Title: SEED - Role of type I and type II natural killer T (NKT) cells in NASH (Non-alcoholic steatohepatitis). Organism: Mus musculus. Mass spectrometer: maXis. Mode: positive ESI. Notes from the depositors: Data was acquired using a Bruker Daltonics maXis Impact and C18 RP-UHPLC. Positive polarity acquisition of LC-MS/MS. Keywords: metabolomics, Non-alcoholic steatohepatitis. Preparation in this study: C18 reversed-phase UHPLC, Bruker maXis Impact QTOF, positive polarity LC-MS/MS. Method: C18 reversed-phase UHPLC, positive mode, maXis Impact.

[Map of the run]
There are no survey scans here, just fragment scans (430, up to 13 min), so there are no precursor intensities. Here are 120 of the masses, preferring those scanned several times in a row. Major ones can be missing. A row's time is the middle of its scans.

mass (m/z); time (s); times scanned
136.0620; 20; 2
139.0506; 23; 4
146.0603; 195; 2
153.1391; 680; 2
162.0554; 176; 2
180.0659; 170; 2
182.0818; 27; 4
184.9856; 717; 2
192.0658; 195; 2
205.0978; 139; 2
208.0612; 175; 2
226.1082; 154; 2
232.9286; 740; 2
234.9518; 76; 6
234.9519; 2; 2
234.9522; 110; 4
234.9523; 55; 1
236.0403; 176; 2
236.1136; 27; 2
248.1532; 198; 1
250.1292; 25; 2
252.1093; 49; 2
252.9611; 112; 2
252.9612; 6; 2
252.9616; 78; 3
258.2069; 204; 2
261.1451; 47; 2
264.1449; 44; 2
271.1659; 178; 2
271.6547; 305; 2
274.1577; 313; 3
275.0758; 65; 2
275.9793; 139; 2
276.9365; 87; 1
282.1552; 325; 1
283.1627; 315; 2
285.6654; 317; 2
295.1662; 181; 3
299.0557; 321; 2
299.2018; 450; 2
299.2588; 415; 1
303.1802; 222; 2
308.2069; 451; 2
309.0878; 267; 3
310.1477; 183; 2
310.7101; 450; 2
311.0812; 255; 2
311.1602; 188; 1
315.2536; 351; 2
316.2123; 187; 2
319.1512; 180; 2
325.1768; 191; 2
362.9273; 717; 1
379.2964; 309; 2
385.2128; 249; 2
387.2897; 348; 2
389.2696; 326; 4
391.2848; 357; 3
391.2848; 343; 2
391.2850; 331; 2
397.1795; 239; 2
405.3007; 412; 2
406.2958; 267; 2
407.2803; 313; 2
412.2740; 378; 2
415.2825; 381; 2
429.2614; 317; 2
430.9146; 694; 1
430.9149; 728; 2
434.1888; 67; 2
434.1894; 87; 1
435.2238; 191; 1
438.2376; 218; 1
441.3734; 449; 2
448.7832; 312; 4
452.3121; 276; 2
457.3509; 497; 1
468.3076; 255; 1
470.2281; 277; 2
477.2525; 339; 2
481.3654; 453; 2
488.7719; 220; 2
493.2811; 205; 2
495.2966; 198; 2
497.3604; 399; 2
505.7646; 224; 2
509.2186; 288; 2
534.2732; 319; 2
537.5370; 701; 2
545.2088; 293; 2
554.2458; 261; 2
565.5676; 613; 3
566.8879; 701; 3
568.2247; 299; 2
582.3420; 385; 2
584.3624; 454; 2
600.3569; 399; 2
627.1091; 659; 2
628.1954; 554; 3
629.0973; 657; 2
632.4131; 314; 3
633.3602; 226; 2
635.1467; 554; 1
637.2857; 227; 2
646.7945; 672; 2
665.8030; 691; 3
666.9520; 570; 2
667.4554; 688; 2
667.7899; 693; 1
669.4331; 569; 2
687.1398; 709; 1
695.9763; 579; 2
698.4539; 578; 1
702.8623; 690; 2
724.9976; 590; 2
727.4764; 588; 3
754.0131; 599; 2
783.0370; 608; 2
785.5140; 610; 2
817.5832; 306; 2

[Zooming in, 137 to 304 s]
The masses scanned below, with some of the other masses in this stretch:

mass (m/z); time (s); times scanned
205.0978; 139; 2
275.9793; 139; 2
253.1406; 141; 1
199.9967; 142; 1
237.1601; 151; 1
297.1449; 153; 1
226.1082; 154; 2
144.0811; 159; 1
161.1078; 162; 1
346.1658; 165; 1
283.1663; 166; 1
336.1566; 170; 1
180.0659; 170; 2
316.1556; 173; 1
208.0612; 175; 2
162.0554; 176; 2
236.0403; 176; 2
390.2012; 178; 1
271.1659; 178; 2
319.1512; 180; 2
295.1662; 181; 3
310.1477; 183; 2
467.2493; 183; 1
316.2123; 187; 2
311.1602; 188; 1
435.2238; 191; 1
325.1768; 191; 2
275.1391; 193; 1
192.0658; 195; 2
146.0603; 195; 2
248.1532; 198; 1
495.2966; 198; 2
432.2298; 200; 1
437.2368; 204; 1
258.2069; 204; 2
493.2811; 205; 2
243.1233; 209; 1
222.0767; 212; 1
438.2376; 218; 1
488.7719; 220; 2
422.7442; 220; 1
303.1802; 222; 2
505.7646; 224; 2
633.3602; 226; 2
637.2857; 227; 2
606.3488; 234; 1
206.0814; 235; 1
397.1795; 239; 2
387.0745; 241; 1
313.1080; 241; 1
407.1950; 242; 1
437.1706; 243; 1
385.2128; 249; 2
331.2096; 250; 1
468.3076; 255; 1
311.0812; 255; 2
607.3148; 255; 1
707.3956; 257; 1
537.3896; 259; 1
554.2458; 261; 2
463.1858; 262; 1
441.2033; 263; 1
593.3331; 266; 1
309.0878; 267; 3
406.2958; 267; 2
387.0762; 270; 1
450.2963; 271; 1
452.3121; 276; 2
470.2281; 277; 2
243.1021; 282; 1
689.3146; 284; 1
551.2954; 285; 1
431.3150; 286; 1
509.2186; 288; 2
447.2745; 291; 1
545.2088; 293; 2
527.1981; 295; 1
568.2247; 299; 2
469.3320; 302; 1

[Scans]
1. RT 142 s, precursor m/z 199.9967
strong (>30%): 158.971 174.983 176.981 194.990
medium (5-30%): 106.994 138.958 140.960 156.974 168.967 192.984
Likely inorganic or metal-containing ion. Confidence 0.80.

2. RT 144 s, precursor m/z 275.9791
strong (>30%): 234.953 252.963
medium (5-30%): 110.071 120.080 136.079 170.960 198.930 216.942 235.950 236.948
Likely inorganic or metal-containing ion. Confidence 0.80.

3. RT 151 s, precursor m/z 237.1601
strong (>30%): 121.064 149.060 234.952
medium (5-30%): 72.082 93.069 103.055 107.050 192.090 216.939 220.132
[M+H]+ of C13H20N2O2; best candidate, uncertain: N-(4-aminobutyl)-3-(4-hydroxyphenyl)propanimidic acid, NCCCCNC(=O)CCc1ccc(O)cc1. This scan alone may not settle the call. Confidence 0.69.
Candidates for C13H20N2O2 [M+H]+, with the chance of each:
N-(4-aminobutyl)-3-(4-hydroxyphenyl)propanimidic acid, NCCCCNC(=O)CCc1ccc(O)cc1 0.69
something else 0.31
Fragment ions:
m/z 103.055 C8H7+
m/z 107.050 C7H7O+
m/z 121.064 C8H9O+
m/z 149.060 C9H9O2+

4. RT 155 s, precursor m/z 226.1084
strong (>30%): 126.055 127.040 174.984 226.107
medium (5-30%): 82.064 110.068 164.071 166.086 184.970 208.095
Ion formula probably C11H16NO4+. This scan alone may not settle the call. Confidence 0.89.
Fragment ions:
m/z 82.064 C5H8N+
m/z 126.055 C6H8NO2+
m/z 127.040 C6H7O3+
m/z 164.071 C9H10NO2+
m/z 166.086 C9H12NO2+
m/z 226.107 precursor

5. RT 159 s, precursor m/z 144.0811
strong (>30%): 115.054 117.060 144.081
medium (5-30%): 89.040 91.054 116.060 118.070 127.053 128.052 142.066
The ion is C10H10N+. Another ion of the same compound would help confirm this.

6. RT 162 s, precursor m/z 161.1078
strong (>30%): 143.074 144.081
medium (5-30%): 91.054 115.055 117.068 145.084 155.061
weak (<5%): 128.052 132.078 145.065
Likely Tryptamine, NCCc1c[nH]c2ccccc12 (C10H12N2, [M+H]+). Confidence 0.83. Class: Indoles and derivatives.
Candidates for C10H12N2 [M+H]+, with the chance of each:
Tryptamine, NCCc1c[nH]c2ccccc12 0.83
something else 0.17
Fragment ions:
m/z 91.054 C7H7+
m/z 115.055 C9H7+
m/z 143.074 C10H9N+•
m/z 144.081 C10H10N+

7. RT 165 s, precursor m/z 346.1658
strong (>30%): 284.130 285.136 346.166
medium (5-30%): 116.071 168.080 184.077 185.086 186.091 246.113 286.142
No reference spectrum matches. Formula: undetermined. Small ions: 116.071 C5H10NO2+.

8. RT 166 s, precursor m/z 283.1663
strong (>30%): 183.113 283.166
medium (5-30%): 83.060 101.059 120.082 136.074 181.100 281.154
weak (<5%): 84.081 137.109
Ion formula probably C14H23N2O4+. This scan alone may not settle the call. Confidence 0.62.
Fragment ions:
m/z 83.060 C4H7N2+
m/z 84.081 C5H10N+
m/z 101.059 C5H9O2+
m/z 120.082 C8H10N+
m/z 183.113 C9H15N2O2+
m/z 283.166 precursor

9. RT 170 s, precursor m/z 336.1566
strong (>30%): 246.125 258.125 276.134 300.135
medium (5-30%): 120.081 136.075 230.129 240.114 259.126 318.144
Ion C16H22N3O5+, likely [M+H]+ of C16H21N3O5; structure open. Confidence 0.84.
Fragment ions:
m/z 120.081 C8H10N+
m/z 136.075 C8H10NO+
m/z 230.129 C13H16N3O+
m/z 240.114 C14H14N3O+
m/z 246.125 C13H16N3O2+
m/z 276.134 C14H18N3O3+
m/z 300.135 C16H18N3O3+
m/z 318.144 C16H20N3O4+

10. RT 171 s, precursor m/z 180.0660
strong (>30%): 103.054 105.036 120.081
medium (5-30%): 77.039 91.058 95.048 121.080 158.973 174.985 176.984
Likely Hippuric acid, O=C(O)CNC(=O)c1ccccc1 (C9H9NO3, [M+H]+).

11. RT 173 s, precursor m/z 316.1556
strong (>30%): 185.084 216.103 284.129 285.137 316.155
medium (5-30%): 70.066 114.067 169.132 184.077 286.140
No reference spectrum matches. Formula: undetermined. Neutral losses: CH4O to 284.129. Small ions: 70.066 C4H8N+. Often a marker: 70.066 (proline immonium); isomers are possible.

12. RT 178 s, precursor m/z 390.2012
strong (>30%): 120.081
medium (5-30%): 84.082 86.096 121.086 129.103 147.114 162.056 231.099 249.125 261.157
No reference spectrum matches. Formula: undetermined. Small ions: 129.103 C6H13N2O+, 120.081 C8H10N+, 86.096 C5H12N+, 84.082 C5H10N+. Often a marker: 120.081 (phenylalanine immonium), 86.096 (leucine or isoleucine immonium), 84.082 (lysine or pipecolate immonium); isomers are possible.

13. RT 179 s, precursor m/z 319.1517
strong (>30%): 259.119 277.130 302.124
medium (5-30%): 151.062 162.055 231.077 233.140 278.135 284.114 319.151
Ion formula probably C14H19N6O3+. This scan alone may not settle the call. Confidence 0.74.
Fragment ions:
m/z 151.062 C6H7N4O+
m/z 162.055 C9H8NO2+
m/z 231.077 C12H11N2O3+
m/z 233.140 C12H17N4O+
m/z 259.119 C13H15N4O2+
m/z 277.130 C13H17N4O3+
m/z 284.114 C14H14N5O2+
m/z 302.124 C14H16N5O3+
m/z 319.151 precursor

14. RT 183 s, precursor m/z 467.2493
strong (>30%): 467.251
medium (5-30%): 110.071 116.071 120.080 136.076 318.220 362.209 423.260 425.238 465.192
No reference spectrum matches. Formula: undetermined. Neutral losses: C2H2O to 425.238, CO2 to 423.260. Small ions: 116.071 C5H10NO2+, 110.071 C5H8N3+. Often a marker: 110.071 (histidine immonium); isomers are possible.

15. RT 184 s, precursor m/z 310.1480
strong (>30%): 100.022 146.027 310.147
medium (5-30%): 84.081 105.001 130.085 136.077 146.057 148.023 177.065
Ion formula probably C16H24NO3S+. This scan alone may not settle the call. Confidence 0.73.
Candidates for C16H23NO3S [M+H]+, with the chance of each:
CCC(C)(C)c1ccc(OCC2NC(C(=O)O)CS2)cc1 0.21
Cc1ccc(C(C)(C)C)c(OCC2NC(C(=O)O)CS2)c1 0.04
something else 0.75
Fragment ions:
m/z 84.081 C5H10N+
m/z 100.022 C4H6NS+
m/z 105.001 C3H5O2S+
m/z 136.077 C8H10NO+
m/z 146.027 C5H8NO2S+
m/z 148.023 C8H6NS+
m/z 310.147 precursor

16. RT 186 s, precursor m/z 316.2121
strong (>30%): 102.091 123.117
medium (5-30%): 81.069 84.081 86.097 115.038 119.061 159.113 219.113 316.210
Ion C16H30NO5+, likely [M+H]+ of C16H29NO5; structure open. This scan alone may not settle the call. Confidence 0.85.
Candidates for C16H29NO5 [M+H]+, with the chance of each:
COC(=O)CCC(=O)OCCN1C(C)(C)CC(O)CC1(C)C 0.09
CC1(C)CC(OC(=O)CCCC(=O)O)CC(C)(C)N1CCO (in silico) 0.03
something else 0.88
Fragment ions:
m/z 81.069 C6H9+
m/z 84.081 C5H10N+
m/z 86.097 C5H12N+
m/z 102.091 C5H12NO+
m/z 123.117 C9H15+
m/z 316.210 precursor

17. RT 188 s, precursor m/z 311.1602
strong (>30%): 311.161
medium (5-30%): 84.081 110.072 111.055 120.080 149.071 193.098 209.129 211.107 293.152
Ion C15H23N2O5+, likely [M+H]+ of C15H22N2O5; structure open. This scan alone may not settle the call. Confidence 0.78.
Fragment ions:
m/z 84.081 C5H10N+
m/z 111.055 C5H7N2O+
m/z 149.071 C8H9N2O+
m/z 193.098 C10H13N2O2+
m/z 209.129 C11H17N2O2+
m/z 211.107 C10H15N2O3+
m/z 293.152 C15H21N2O4+
m/z 311.161 precursor

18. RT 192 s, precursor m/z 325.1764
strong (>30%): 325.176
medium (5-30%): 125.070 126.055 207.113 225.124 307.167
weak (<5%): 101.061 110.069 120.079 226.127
Ion formula probably C16H25N2O5+. This scan alone may not settle the call. Confidence 0.72.
Fragment ions:
m/z 125.070 C6H9N2O+
m/z 126.055 C6H8NO2+
m/z 207.113 C11H15N2O2+
m/z 225.124 C11H17N2O3+
m/z 307.167 C16H23N2O4+
m/z 325.176 precursor

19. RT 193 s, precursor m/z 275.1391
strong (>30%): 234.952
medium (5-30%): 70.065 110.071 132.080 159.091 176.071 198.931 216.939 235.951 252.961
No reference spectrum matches. Formula: undetermined. Small ions: 110.071 C5H8N3+, 70.065 C4H8N+.

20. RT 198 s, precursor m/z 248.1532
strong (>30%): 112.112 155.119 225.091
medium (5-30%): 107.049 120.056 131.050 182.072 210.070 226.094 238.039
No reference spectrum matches. Formula: undetermined. Small ions: 155.119 C8H15N2O+, 112.112 C7H14N+.

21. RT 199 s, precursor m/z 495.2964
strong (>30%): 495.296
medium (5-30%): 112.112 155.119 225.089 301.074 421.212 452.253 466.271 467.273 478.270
Ion C28H39N4O4+, likely [M+H]+ of C28H38N4O4; structure open. Confidence 0.75.
Candidates for C28H38N4O4 [M+H]+, with the chance of each:
O=C1CC2NCCCNCCCCN(CCCN1)C(=O)CCc1ccc(O)c(c1)Oc1ccc2cc1 (in silico) 0.17
something else 0.83
Fragment ions:
m/z 112.112 C7H14N+
m/z 155.119 C8H15N2O+
m/z 225.089 C13H11N3O+•
m/z 421.212 C25H29N2O4+
m/z 466.271 C27H36N3O4+
m/z 478.270 C28H36N3O4+
m/z 495.296 precursor

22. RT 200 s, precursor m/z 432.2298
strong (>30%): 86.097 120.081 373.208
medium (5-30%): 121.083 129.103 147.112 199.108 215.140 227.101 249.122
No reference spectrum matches. Formula: undetermined. Small ions: 147.112 C6H15N2O2+, 129.103 C6H13N2O+, 120.081 C8H10N+, 86.097 C5H12N+. Often a marker: 120.081 (phenylalanine immonium), 86.097 (leucine or isoleucine immonium); isomers are possible.

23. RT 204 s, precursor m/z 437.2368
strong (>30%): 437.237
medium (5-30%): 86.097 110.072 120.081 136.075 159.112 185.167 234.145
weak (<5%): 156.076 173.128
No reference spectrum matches. Formula: undetermined. Small ions: 120.081 C8H10N+, 86.097 C5H12N+. Often a marker: 120.081 (phenylalanine immonium), 86.097 (leucine or isoleucine immonium); isomers are possible.

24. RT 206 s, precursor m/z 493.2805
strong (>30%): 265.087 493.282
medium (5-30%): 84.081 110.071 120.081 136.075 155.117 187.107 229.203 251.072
Ion C28H37N4O4+, likely [M+H]+ of C28H36N4O4; structure open. This scan alone may not settle the call. Confidence 0.87.
Candidates for C28H36N4O4 [M+H]+, with the chance of each:
O=C1C2c3cc(ccc3OC2c2ccc(O)cc2)C2CC(O)=NCCCN1CCCCNCCCN2 0.22
O=C1CC2NCCCNCCCCN(CCCN1)C(=O)C=Cc1ccc(O)c(c1)Oc1ccc2cc1 0.12
O=C1CC2NCCCNCCCCN(CCCN1)C(=O)C1c3c(cccc32)OC1c1ccc(O)cc1 0.12
something else 0.54
Fragment ions:
m/z 84.081 C5H10N+
m/z 110.071 C5H8N3+
m/z 120.081 C8H10N+
m/z 136.075 C6H8N4+•
m/z 187.107 C8H15N2O3+
m/z 229.203 C11H25N4O+
m/z 251.072 C16H11O3+
m/z 265.087 C17H13O3+
m/z 493.282 precursor

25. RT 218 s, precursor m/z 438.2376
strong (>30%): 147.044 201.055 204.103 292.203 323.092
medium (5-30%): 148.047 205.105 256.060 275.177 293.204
Likely Dicoumaroyl Spermidine, O=C(C=Cc1ccc(O)cc1)NCCCCNCCCNC(=O)C=Cc1ccc(O)cc1 or a close isomer (C25H31N3O4, [M+H]+). Confidence 0.77.
Candidates for C25H31N3O4 [M+H]+, with the chance of each:
Dicoumaroyl Spermidine, O=C(C=Cc1ccc(O)cc1)NCCCCNCCCNC(=O)C=Cc1ccc(O)cc1 0.40
O=C1CC(c2ccc(O)cc2)NCCCN(C(=O)C=Cc2ccc(O)cc2)CCCCN1 0.10
something else 0.50
Fragment ions:
m/z 147.044 C9H7O2+
m/z 201.055 C12H9O3+
m/z 204.103 C12H14NO2+
m/z 275.177 C16H23N2O2+
m/z 292.203 C16H26N3O2+

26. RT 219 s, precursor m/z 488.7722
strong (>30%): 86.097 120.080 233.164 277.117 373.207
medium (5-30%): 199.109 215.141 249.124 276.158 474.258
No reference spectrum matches. Formula: undetermined. Small ions: 86.097 C5H12N+. Often a marker: 86.097 (leucine or isoleucine immonium); isomers are possible.

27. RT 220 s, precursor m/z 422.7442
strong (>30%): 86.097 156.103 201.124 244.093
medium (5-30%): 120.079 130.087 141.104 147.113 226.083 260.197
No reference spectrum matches. Formula: undetermined. Small ions: 156.103 C8H14NO2+, 147.113 C6H15N2O2+, 130.087 C6H12NO2+, 86.097 C5H12N+. Often a marker: 86.097 (leucine or isoleucine immonium); isomers are possible.

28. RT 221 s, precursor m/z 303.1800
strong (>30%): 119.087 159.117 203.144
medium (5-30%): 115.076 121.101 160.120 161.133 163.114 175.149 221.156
Ion C15H27O6+, likely [M+H]+ of C15H26O6; structure open. Confidence 0.70.
Fragment ions:
m/z 115.076 C6H11O2+
m/z 119.087 C9H11+
m/z 121.101 C9H13+
m/z 159.117 C12H15+
m/z 161.133 C12H17+
m/z 175.149 C13H19+
m/z 203.144 C14H19O+

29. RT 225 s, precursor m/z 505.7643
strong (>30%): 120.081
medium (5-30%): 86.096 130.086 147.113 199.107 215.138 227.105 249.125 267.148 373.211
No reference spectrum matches. Formula: undetermined. Small ions: 147.113 C6H15N2O2+, 120.081 C8H10N+. Often a marker: 120.081 (phenylalanine immonium); isomers are possible.

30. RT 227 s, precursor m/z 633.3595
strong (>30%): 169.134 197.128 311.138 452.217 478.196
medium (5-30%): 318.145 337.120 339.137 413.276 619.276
Ion C31H49N6O8+, likely [M+H]+ of C31H48N6O8; structure open. Confidence 0.86. Class: Polypeptides. This scan alone may not settle the call.
Candidates for C31H48N6O8 [M+H]+, with the chance of each:
CC(C)C(NC(=O)C(NC(=O)C(NC(=O)C1CCCN1C(=O)C(Cc1ccc(O)cc1)NC(=O)CN)C(C)C)C(C)C)C(=O)O (in silico) 0.16
something else 0.84
Fragment ions:
m/z 169.134 C9H17N2O+
m/z 197.128 C10H17N2O2+
m/z 318.145 C16H20N3O4+
m/z 413.276 C20H37N4O5+
m/z 478.196 C21H28N5O8+

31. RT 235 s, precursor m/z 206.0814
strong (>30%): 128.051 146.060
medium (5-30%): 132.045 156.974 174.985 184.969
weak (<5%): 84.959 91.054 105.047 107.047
Ion C11H12NO3+, likely [M+H]+ of C11H11NO3; structure open. This scan alone may not settle the call. Confidence 0.70.
Fragment ions:
m/z 91.054 C7H7+
m/z 132.045 C8H6NO+
m/z 146.060 C9H8NO+

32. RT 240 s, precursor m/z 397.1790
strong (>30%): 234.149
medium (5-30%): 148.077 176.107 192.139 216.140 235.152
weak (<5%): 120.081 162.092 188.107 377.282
Ion formula probably C19H29N2O5S+. Confidence 0.81.
Fragment ions:
m/z 148.077 C9H10NO+
m/z 176.107 C11H14NO+
m/z 192.139 C12H18NO+
m/z 216.140 C14H18NO+
m/z 234.149 C14H20NO2+

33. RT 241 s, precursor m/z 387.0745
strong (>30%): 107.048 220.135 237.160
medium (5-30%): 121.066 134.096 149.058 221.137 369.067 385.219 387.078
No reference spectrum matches. Formula: undetermined. Small ions: 121.066 C8H9O+.

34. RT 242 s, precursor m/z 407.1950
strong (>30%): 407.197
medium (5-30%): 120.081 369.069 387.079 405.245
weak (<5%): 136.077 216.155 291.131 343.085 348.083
The ion is C22H28N2NaO4+. Another ion of the same compound would help confirm this.

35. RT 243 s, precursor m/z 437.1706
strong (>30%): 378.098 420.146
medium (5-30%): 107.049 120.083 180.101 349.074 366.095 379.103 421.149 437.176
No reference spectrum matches. Formula: undetermined. Neutral losses: C3H9N to 378.098.

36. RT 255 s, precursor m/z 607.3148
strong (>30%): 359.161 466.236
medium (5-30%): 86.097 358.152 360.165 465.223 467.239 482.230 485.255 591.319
Ion formula probably C33H43N4O7+. Confidence 0.59.
Fragment ions:
m/z 86.097 C5H12N+
m/z 358.152 C19H22N2O5+•
m/z 359.161 C19H23N2O5+
m/z 482.230 C26H32N3O6+

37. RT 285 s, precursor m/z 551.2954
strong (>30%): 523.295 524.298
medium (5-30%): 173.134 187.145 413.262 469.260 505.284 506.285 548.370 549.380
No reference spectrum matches. Formula: undetermined.

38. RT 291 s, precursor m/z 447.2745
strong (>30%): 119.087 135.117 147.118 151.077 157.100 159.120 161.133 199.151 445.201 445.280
Ion formula probably C26H39O6+.

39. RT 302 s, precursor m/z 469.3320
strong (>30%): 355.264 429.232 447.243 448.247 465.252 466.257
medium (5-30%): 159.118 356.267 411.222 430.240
Ion formula probably C30H45O4+. Another ion of the same compound would help confirm this. Some main peaks are unassigned, so the spectrum may be mixed.

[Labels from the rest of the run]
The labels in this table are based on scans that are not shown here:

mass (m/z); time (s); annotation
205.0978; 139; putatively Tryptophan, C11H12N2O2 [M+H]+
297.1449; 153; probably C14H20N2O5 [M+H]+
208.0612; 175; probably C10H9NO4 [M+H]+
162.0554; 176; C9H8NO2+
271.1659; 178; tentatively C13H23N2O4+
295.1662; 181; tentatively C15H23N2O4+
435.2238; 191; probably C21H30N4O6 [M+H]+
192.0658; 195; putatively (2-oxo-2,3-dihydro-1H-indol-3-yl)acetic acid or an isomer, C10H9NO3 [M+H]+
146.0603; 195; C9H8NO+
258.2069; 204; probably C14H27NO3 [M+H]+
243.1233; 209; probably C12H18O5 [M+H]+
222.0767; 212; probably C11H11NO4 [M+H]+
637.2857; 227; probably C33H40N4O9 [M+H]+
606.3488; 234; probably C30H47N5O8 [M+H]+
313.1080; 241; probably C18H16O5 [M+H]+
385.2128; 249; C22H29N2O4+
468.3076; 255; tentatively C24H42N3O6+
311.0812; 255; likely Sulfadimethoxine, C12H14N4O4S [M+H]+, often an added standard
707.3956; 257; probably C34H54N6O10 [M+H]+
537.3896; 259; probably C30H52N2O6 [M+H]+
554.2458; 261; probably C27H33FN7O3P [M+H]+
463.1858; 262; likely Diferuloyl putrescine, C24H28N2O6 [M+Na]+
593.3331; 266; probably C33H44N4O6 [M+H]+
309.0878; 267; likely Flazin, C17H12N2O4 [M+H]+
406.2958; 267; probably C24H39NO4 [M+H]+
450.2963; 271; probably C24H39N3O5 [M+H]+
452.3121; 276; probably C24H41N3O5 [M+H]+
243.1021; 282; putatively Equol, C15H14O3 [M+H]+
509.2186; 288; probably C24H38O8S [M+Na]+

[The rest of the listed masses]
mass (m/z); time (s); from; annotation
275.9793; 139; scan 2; probably an inorganic or metal-containing ion
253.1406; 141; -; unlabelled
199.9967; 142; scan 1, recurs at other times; probably an inorganic or metal-containing ion (perhaps background, or a peak's tail)
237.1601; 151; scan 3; tentatively N-(4-aminobutyl)-3-(4-hydroxyphenyl)propanimidic acid, C13H20N2O2 [M+H]+
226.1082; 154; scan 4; tentatively C11H16NO4+
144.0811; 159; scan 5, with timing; probably [M+H-NH3]+ of the molecule that gives 161.1078 (likely Tryptamine)
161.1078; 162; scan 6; likely Tryptamine, C10H12N2 [M+H]+
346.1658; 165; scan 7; unlabelled
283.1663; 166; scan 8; tentatively C14H23N2O4+
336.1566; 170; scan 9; probably C16H21N3O5 [M+H]+
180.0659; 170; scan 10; likely Hippuric acid, C9H9NO3 [M+H]+
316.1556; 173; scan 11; unlabelled
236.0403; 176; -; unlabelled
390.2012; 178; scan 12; unlabelled
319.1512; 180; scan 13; tentatively C14H19N6O3+
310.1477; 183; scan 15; tentatively C16H24NO3S+
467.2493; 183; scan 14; unlabelled
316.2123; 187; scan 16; probably C16H29NO5 [M+H]+
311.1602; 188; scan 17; probably C15H22N2O5 [M+H]+
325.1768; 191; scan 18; tentatively C16H25N2O5+
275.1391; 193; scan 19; unlabelled
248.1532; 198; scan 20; unlabelled
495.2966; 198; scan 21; probably C28H38N4O4 [M+H]+
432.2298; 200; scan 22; unlabelled
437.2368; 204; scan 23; unlabelled
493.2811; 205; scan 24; probably C28H36N4O4 [M+H]+
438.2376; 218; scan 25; likely Dicoumaroyl Spermidine or an isomer, C25H31N3O4 [M+H]+
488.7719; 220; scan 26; unlabelled
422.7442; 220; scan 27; unlabelled
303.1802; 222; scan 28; probably C15H26O6 [M+H]+
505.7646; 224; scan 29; unlabelled
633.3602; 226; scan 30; probably C31H48N6O8 [M+H]+
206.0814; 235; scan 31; probably C11H11NO3 [M+H]+
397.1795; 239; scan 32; tentatively C19H29N2O5S+
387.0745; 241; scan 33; unlabelled
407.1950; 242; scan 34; probably C22H28N2NaO4+
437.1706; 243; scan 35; unlabelled
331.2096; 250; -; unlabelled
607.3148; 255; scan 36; tentatively C33H43N4O7+
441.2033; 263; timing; probably [M+H]+ of the molecule that gives 463.1858 (likely Diferuloyl putrescine)
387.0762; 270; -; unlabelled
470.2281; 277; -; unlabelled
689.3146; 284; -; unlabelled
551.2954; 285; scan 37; unlabelled
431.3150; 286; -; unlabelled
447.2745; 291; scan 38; tentatively C26H39O6+
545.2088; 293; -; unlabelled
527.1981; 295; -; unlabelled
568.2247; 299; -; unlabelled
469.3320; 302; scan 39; tentatively C30H45O4+ (the spectrum may be mixed)

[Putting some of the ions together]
- At 162 s, 2 masses probably come from one molecule, likely Tryptamine (C10H12N2): 161.1078 [M+H]+ and 144.0811 [M+H-NH3]+.
- At 262 s, 2 masses probably come from one molecule, likely Diferuloyl putrescine (C24H28N2O6): 463.1858 [M+Na]+ and 441.2033 [M+H]+.